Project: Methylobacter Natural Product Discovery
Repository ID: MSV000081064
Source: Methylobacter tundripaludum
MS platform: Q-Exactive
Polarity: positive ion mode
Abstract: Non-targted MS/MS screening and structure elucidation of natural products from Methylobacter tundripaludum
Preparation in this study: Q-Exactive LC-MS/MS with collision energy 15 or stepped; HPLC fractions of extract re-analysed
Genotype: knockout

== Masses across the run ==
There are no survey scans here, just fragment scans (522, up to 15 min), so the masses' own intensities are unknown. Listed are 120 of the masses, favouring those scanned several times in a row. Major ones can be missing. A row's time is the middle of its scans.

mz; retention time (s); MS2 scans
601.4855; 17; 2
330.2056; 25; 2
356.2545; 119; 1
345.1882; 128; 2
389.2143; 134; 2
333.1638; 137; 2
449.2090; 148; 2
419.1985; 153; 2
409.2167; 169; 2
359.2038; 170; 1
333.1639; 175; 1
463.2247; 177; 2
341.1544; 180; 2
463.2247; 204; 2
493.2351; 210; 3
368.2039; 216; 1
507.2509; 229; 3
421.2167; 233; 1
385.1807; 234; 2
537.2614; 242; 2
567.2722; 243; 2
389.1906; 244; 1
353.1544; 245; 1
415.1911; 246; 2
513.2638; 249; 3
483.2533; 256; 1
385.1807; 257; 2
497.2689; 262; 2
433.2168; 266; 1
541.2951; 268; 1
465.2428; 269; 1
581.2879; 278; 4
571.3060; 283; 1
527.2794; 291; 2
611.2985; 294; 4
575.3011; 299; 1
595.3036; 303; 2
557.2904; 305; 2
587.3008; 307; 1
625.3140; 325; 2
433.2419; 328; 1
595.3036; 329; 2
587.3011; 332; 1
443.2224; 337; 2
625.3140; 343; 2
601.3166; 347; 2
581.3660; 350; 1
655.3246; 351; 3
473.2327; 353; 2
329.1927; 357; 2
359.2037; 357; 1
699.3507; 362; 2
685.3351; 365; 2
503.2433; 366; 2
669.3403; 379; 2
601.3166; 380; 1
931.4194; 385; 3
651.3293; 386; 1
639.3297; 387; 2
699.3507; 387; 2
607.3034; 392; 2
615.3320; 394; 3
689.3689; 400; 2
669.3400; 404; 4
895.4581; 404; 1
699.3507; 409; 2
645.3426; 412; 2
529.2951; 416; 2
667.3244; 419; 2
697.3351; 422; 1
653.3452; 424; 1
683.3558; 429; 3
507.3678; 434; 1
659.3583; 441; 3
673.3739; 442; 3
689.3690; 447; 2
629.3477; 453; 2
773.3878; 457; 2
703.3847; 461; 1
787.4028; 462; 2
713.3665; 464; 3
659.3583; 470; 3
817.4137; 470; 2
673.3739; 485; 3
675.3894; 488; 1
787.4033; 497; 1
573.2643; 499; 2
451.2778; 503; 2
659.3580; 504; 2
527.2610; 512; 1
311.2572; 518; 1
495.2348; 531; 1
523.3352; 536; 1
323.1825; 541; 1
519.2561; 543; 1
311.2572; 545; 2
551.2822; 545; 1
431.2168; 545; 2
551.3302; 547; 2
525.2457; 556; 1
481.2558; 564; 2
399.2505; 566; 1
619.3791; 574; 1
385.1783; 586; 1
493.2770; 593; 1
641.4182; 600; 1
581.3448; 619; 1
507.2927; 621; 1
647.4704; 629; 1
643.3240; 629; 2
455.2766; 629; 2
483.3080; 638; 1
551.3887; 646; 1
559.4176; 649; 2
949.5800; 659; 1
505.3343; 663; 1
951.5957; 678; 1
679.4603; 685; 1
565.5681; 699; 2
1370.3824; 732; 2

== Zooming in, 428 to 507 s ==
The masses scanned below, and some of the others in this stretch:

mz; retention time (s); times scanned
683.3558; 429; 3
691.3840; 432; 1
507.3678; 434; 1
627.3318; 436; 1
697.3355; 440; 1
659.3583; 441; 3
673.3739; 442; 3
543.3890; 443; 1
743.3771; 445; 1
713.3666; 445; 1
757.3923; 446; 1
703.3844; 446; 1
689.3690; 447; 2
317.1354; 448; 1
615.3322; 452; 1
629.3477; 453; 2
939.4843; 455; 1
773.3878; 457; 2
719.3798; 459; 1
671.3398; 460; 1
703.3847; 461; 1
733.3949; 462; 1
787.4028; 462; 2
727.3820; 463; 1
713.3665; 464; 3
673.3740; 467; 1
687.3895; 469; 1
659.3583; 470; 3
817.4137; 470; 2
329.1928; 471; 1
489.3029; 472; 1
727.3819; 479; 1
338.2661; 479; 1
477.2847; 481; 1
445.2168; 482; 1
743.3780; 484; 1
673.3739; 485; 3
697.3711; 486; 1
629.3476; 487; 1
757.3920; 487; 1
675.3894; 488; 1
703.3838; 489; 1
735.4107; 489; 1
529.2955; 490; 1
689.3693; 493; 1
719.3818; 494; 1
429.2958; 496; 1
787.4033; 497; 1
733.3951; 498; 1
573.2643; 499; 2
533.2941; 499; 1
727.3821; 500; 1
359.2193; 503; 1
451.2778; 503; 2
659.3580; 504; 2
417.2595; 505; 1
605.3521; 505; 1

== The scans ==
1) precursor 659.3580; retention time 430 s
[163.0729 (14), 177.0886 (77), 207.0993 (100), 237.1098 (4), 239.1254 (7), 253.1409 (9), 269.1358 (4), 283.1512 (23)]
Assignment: Ranked ion formulas (unconfirmed): C38H52NaO8+, score 0.10.

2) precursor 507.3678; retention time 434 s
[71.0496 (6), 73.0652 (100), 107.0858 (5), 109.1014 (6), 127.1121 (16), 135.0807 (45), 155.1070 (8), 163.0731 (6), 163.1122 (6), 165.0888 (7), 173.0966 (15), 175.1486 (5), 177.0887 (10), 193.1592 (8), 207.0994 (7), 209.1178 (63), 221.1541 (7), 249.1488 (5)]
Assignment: Low-mass fragments fit 163.1122 C11H15O+, 155.1070 C9H15O2+, 135.0807 C9H11O+, 127.1121 C8H15O+, 109.1014 C8H13+, 107.0858 C8H11+, 73.0652 C4H9O+, 71.0496 C4H7O+.

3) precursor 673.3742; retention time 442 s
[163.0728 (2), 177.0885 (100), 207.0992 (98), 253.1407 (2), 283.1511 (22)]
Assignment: Ranked ion formulas (unconfirmed): C32H58NaO13+, score 0.23.

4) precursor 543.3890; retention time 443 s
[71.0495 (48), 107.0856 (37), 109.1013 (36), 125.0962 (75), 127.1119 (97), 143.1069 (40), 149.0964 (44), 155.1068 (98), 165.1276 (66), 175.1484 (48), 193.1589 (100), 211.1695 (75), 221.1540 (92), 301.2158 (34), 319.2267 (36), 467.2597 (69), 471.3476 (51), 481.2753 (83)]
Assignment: Likely formula C30H54O8 ([M+H]+, ion C30H55O8+). (p = 0.88). Likely class: Prenol lipids.
Peaks:
471.3476 C30H47O4+
221.1540 C14H21O2+
211.1695 C13H23O2+
193.1589 C13H21O+
175.1484 C13H19+
165.1276 C11H17O+
155.1068 C9H15O2+
149.0964 C10H13O+
143.1069 C8H15O2+
127.1119 C8H15O+
125.0962 C8H13O+
109.1013 C8H13+
107.0856 C8H11+
71.0495 C4H7O+

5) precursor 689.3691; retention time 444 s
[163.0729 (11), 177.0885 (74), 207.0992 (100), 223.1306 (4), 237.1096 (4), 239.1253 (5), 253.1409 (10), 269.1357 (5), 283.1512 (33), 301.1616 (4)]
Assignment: Ranked ion formulas (unconfirmed): C39H54NaO9+, score 0.10.

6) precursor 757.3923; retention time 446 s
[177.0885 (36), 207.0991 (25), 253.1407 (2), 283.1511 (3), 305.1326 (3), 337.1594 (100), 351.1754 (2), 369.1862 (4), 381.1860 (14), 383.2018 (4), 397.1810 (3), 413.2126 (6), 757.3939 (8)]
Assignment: Ranked ion formulas (unconfirmed): C43H58NaO10+, score 0.28.

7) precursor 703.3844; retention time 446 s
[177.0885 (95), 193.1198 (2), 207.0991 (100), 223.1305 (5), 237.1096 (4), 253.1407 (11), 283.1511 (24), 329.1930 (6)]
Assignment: Ranked ion formulas (unconfirmed): C33H60NaO14+, score 0.23.

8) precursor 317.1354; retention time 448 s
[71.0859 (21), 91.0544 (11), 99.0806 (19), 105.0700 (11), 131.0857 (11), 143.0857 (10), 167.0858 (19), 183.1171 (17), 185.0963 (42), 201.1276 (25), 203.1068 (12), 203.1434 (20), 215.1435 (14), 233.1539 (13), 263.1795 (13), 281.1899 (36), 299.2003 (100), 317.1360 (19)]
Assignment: Likely formula C16H22O5 ([M+Na]+, ion C16H22NaO5+). (p = 0.79).
Peaks:
317.1360 precursor
233.1539 C15H21O2+ loss of CHNaO3
215.1435 C15H19O+
203.1434 C14H19O+
203.1068 C13H15O2+
201.1276 C14H17O+
185.0963 C13H13O+
183.1171 C14H15+
167.0858 C13H11+
143.0857 C11H11+
131.0857 C10H11+
105.0700 C8H9+
99.0806 C6H11O+
91.0544 C7H7+
71.0859 C5H11+

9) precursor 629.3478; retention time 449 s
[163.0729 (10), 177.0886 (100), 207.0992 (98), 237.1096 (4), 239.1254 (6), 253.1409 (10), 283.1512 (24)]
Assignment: Ranked ion formulas (unconfirmed): C30H54NaO12+, score 0.22.

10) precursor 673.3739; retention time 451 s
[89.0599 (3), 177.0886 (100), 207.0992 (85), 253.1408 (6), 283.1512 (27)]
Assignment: Ranked ion formulas (unconfirmed): C32H58NaO13+, score 0.23.

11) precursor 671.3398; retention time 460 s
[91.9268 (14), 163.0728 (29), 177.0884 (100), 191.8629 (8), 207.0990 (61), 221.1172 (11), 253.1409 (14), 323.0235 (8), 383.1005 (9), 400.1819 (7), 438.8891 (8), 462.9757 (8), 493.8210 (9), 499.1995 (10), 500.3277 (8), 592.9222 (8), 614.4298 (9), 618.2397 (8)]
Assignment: Tentative composition C35H52NaO11+. (p = 0.69).
Peaks:
253.1409 C12H22NaO4+
221.1172 C13H17O3+
163.0728 C8H12NaO2+

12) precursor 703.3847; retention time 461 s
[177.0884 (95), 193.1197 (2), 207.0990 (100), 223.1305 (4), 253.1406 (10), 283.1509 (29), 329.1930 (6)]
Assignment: Ranked ion formulas (unconfirmed): C33H60NaO14+, score 0.27.

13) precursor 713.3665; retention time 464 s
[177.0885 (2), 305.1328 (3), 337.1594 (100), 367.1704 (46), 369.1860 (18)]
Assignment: Ranked ion formulas (unconfirmed): C41H54NaO9+, score 0.24.

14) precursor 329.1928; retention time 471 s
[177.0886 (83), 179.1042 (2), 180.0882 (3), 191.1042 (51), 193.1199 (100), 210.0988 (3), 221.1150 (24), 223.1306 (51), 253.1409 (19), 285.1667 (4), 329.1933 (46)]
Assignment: No annotation.

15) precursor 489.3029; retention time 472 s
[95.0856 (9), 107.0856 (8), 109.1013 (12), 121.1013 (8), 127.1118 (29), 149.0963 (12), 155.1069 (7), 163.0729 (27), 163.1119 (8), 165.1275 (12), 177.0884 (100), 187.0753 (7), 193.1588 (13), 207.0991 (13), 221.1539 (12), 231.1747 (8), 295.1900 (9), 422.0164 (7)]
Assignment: Low-mass fragments fit 165.1275 C11H17O+, 163.1119 C11H15O+, 155.1069 C9H15O2+, 149.0963 C10H13O+, 127.1118 C8H15O+, 121.1013 C9H13+, 109.1013 C8H13+, 107.0856 C8H11+, 95.0856 C7H11+.

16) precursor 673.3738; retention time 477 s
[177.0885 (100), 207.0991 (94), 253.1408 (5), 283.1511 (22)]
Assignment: Ranked ion formulas (unconfirmed): C32H58NaO13+, score 0.22.

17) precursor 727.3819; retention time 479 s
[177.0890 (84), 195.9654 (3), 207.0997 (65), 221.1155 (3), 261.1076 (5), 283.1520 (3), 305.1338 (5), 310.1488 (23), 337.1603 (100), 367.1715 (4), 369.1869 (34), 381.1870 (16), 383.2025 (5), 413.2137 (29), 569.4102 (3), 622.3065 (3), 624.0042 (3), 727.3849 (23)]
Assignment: Tentative composition C27H52N12NaO10+. (p = 0.52).
Possible structures for C27H52N12O10 [M+Na]+ (probability):
COCN(COC)c1nc(N(COC)COC)nc(N(COC)CN(COC)c2nc(N(COC)COC)nc(N(COC)COC)n2)n1 46%
none of these 54%

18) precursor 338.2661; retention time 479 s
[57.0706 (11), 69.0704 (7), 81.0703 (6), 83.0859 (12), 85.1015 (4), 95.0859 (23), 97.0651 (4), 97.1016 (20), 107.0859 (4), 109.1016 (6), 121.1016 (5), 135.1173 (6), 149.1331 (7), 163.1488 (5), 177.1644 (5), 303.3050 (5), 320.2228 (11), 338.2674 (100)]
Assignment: Low-mass fragments fit 135.1173 C10H15+, 121.1016 C9H13+, 109.1016 C8H13+, 107.0859 C8H11+, 97.1016 C7H13+, 97.0651 C6H9O+, 95.0859 C7H11+, 85.1015 C6H13+, 83.0859 C6H11+, 81.0703 C6H9+, 69.0704 C5H9+, 57.0706 C4H9+.

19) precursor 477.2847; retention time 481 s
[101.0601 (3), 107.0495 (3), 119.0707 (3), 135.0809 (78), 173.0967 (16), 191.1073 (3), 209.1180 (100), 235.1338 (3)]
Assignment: Likely CCCCOCCOCC(O)COc1ccc(C(C)(C)c2ccc(OCC(O)CO)cc2)cc1 (C27H40O7, [M+H]+). (p = 0.73). Likely class: Benzene and substituted derivatives.
Peaks:
209.1180 C12H17O3+ from *C(C)(C)c1ccc(OCC(O)CO)cc1
173.0967 C12H13O+
135.0809 C9H11O+
Possible structures for C27H40O7 [M+H]+ (probability):
CCCCOCCOCC(O)COc1ccc(C(C)(C)c2ccc(OCC(O)CO)cc2)cc1 73%
none of these 27%

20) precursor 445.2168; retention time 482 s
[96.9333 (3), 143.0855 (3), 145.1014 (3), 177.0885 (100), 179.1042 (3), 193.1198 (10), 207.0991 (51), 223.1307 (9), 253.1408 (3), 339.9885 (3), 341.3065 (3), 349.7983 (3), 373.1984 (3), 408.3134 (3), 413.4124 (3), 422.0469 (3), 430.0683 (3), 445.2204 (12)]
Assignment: Unassigned.

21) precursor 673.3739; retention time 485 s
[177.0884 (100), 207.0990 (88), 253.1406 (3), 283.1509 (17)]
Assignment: Ranked ion formulas (unconfirmed): C32H58NaO13+, score 0.21.

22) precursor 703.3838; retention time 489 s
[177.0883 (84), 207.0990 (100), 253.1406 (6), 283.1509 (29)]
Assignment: Ranked ion formulas (unconfirmed): C40H56NaO9+, score 0.12.

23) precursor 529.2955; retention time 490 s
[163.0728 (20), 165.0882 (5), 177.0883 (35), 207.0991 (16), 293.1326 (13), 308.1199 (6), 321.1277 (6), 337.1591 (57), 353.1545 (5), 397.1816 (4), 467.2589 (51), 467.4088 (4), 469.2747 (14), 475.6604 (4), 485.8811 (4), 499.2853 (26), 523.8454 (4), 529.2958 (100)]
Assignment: Precursor loses CH2O to 499.2853, C2H4O2 to 469.2747.

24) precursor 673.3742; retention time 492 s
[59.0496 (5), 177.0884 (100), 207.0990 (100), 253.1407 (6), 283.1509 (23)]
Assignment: Low-mass fragments fit 59.0496 C3H7O+. Ranked ion formulas (unconfirmed): C32H58NaO13+, score 0.25.

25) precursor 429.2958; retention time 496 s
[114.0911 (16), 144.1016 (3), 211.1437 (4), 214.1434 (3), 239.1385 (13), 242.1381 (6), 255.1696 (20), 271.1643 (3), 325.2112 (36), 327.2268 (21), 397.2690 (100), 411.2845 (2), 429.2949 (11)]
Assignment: Likely formula C22H40N2O6 ([M+H]+, ion C22H41N2O6+). (p = 0.81).
Peaks:
429.2949 precursor
397.2690 C21H37N2O5+ loss of CH4O
327.2268 C17H31N2O4+
325.2112 C17H29N2O4+
255.1696 C13H23N2O3+
242.1381 C12H20NO4+
239.1385 C12H19N2O3+
114.0911 C6H12NO+

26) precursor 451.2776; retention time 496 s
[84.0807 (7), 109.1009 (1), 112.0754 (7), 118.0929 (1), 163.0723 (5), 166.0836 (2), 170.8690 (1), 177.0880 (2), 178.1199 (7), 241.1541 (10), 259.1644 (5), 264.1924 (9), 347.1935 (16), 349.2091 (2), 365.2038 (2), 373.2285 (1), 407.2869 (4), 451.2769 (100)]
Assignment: Likely formula C22H40N2O6 ([M+Na]+, ion C22H40N2NaO6+). This ion alone may not settle the call. (p = 0.75).
Peaks:
451.2769 precursor
407.2869 C21H40N2NaO4+ loss of CO2
365.2038 C17H30N2NaO5+ loss of C5H10O
349.2091 C17H30N2NaO4+
347.1935 C17H28N2NaO4+
264.1924 C14H27NNaO2+
259.1644 C12H23N2O4+
241.1541 C12H21N2O3+
178.1199 C9H17NNaO+
166.0836 C7H13NNaO2+
112.0754 C6H10NO+
109.1009 C8H13+
84.0807 C5H10N+

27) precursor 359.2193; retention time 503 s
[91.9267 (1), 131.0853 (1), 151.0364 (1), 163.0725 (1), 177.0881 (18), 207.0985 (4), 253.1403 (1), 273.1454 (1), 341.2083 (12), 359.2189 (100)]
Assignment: Likely formula C20H32O4 ([M+Na]+, ion C20H32NaO4+). (p = 0.98).
Peaks:
359.2189 precursor
341.2083 C20H30NaO3+ loss of H2O
163.0725 C8H12NaO2+
151.0364 C6H8NaO3+
131.0853 C10H11+

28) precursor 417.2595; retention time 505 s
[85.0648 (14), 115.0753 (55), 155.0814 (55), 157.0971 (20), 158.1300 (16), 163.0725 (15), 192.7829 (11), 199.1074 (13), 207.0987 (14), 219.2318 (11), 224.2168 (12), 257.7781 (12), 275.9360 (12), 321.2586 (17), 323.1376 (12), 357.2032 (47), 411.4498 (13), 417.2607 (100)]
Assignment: Low-mass fragments fit 85.0648 C5H9O+.

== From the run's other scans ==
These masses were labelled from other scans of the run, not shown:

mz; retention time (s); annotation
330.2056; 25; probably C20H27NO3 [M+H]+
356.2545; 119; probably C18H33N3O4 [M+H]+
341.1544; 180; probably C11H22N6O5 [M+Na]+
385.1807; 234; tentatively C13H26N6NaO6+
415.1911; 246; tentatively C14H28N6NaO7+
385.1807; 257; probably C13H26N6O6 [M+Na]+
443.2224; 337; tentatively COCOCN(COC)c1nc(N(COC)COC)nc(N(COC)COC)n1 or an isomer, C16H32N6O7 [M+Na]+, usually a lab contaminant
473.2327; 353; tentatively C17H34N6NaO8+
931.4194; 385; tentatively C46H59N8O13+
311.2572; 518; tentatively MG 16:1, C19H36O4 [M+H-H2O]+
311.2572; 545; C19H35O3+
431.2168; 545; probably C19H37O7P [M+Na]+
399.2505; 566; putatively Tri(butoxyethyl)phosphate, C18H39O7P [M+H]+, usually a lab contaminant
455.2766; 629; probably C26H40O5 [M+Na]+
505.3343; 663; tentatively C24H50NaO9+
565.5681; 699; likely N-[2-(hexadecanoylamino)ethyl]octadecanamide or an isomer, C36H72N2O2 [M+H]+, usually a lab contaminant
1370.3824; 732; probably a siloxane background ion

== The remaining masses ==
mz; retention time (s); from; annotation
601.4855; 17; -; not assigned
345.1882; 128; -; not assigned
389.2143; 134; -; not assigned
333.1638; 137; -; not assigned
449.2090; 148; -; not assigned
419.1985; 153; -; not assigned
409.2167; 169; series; probably an ethoxylated polymer, in a series 44.026 Da apart in neutral mass
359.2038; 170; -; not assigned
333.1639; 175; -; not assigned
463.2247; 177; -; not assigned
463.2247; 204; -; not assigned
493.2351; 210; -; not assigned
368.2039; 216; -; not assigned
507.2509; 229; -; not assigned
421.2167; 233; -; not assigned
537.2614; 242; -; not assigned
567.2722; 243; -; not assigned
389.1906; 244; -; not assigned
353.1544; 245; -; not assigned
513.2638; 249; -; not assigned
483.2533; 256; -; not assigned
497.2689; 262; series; probably an ethoxylated polymer, in a series 44.026 Da apart in neutral mass
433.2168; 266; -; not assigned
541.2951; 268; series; probably an ethoxylated polymer, in a series 44.026 Da apart in neutral mass
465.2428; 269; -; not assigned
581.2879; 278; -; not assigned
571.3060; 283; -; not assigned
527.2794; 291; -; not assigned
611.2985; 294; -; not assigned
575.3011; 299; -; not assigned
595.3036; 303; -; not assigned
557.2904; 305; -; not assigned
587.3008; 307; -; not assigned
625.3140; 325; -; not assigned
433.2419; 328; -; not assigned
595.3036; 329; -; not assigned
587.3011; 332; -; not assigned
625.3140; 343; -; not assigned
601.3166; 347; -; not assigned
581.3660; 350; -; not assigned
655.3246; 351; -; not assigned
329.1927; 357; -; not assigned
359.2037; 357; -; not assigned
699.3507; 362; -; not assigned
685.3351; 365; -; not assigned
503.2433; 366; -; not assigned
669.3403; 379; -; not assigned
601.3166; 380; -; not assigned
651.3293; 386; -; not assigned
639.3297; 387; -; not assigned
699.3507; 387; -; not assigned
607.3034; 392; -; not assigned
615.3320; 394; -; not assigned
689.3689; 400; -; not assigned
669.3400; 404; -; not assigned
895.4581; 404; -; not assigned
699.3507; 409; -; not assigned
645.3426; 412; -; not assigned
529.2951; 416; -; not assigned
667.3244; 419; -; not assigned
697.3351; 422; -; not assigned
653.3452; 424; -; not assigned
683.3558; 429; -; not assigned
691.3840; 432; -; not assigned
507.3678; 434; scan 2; not assigned
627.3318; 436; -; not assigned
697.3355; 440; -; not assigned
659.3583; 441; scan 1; not assigned
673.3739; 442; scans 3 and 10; not assigned
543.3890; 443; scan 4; probably C30H54O8 [M+H]+
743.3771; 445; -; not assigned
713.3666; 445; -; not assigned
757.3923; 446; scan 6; not assigned
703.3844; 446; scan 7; not assigned
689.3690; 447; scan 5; not assigned
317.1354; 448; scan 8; probably C16H22O5 [M+Na]+
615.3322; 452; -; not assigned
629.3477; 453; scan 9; not assigned
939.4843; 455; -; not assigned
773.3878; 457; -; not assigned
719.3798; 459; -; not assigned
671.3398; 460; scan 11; tentatively C35H52NaO11+
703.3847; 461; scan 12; not assigned
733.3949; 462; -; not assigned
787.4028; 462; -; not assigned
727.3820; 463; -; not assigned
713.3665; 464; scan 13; not assigned
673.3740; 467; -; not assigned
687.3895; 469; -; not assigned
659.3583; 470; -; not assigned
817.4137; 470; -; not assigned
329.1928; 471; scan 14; not assigned
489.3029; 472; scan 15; not assigned
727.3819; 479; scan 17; tentatively C27H52N12NaO10+
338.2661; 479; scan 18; not assigned
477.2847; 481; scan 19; likely CCCCOCCOCC(O)COc1ccc(C(C)(C)c2ccc(OCC(O)CO)cc2)cc1, C27H40O7 [M+H]+, usually a lab contaminant
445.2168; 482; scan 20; not assigned
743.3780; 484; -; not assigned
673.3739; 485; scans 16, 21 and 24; not assigned
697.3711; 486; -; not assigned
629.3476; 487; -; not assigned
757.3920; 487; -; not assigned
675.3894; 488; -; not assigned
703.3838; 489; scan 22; not assigned
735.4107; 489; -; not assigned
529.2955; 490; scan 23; not assigned
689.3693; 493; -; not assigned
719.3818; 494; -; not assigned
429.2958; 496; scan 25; probably C22H40N2O6 [M+H]+
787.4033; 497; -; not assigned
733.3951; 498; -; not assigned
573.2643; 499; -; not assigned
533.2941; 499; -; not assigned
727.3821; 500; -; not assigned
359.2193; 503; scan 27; probably C20H32O4 [M+Na]+
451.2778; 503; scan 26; probably C22H40N2O6 [M+Na]+
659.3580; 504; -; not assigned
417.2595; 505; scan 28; not assigned
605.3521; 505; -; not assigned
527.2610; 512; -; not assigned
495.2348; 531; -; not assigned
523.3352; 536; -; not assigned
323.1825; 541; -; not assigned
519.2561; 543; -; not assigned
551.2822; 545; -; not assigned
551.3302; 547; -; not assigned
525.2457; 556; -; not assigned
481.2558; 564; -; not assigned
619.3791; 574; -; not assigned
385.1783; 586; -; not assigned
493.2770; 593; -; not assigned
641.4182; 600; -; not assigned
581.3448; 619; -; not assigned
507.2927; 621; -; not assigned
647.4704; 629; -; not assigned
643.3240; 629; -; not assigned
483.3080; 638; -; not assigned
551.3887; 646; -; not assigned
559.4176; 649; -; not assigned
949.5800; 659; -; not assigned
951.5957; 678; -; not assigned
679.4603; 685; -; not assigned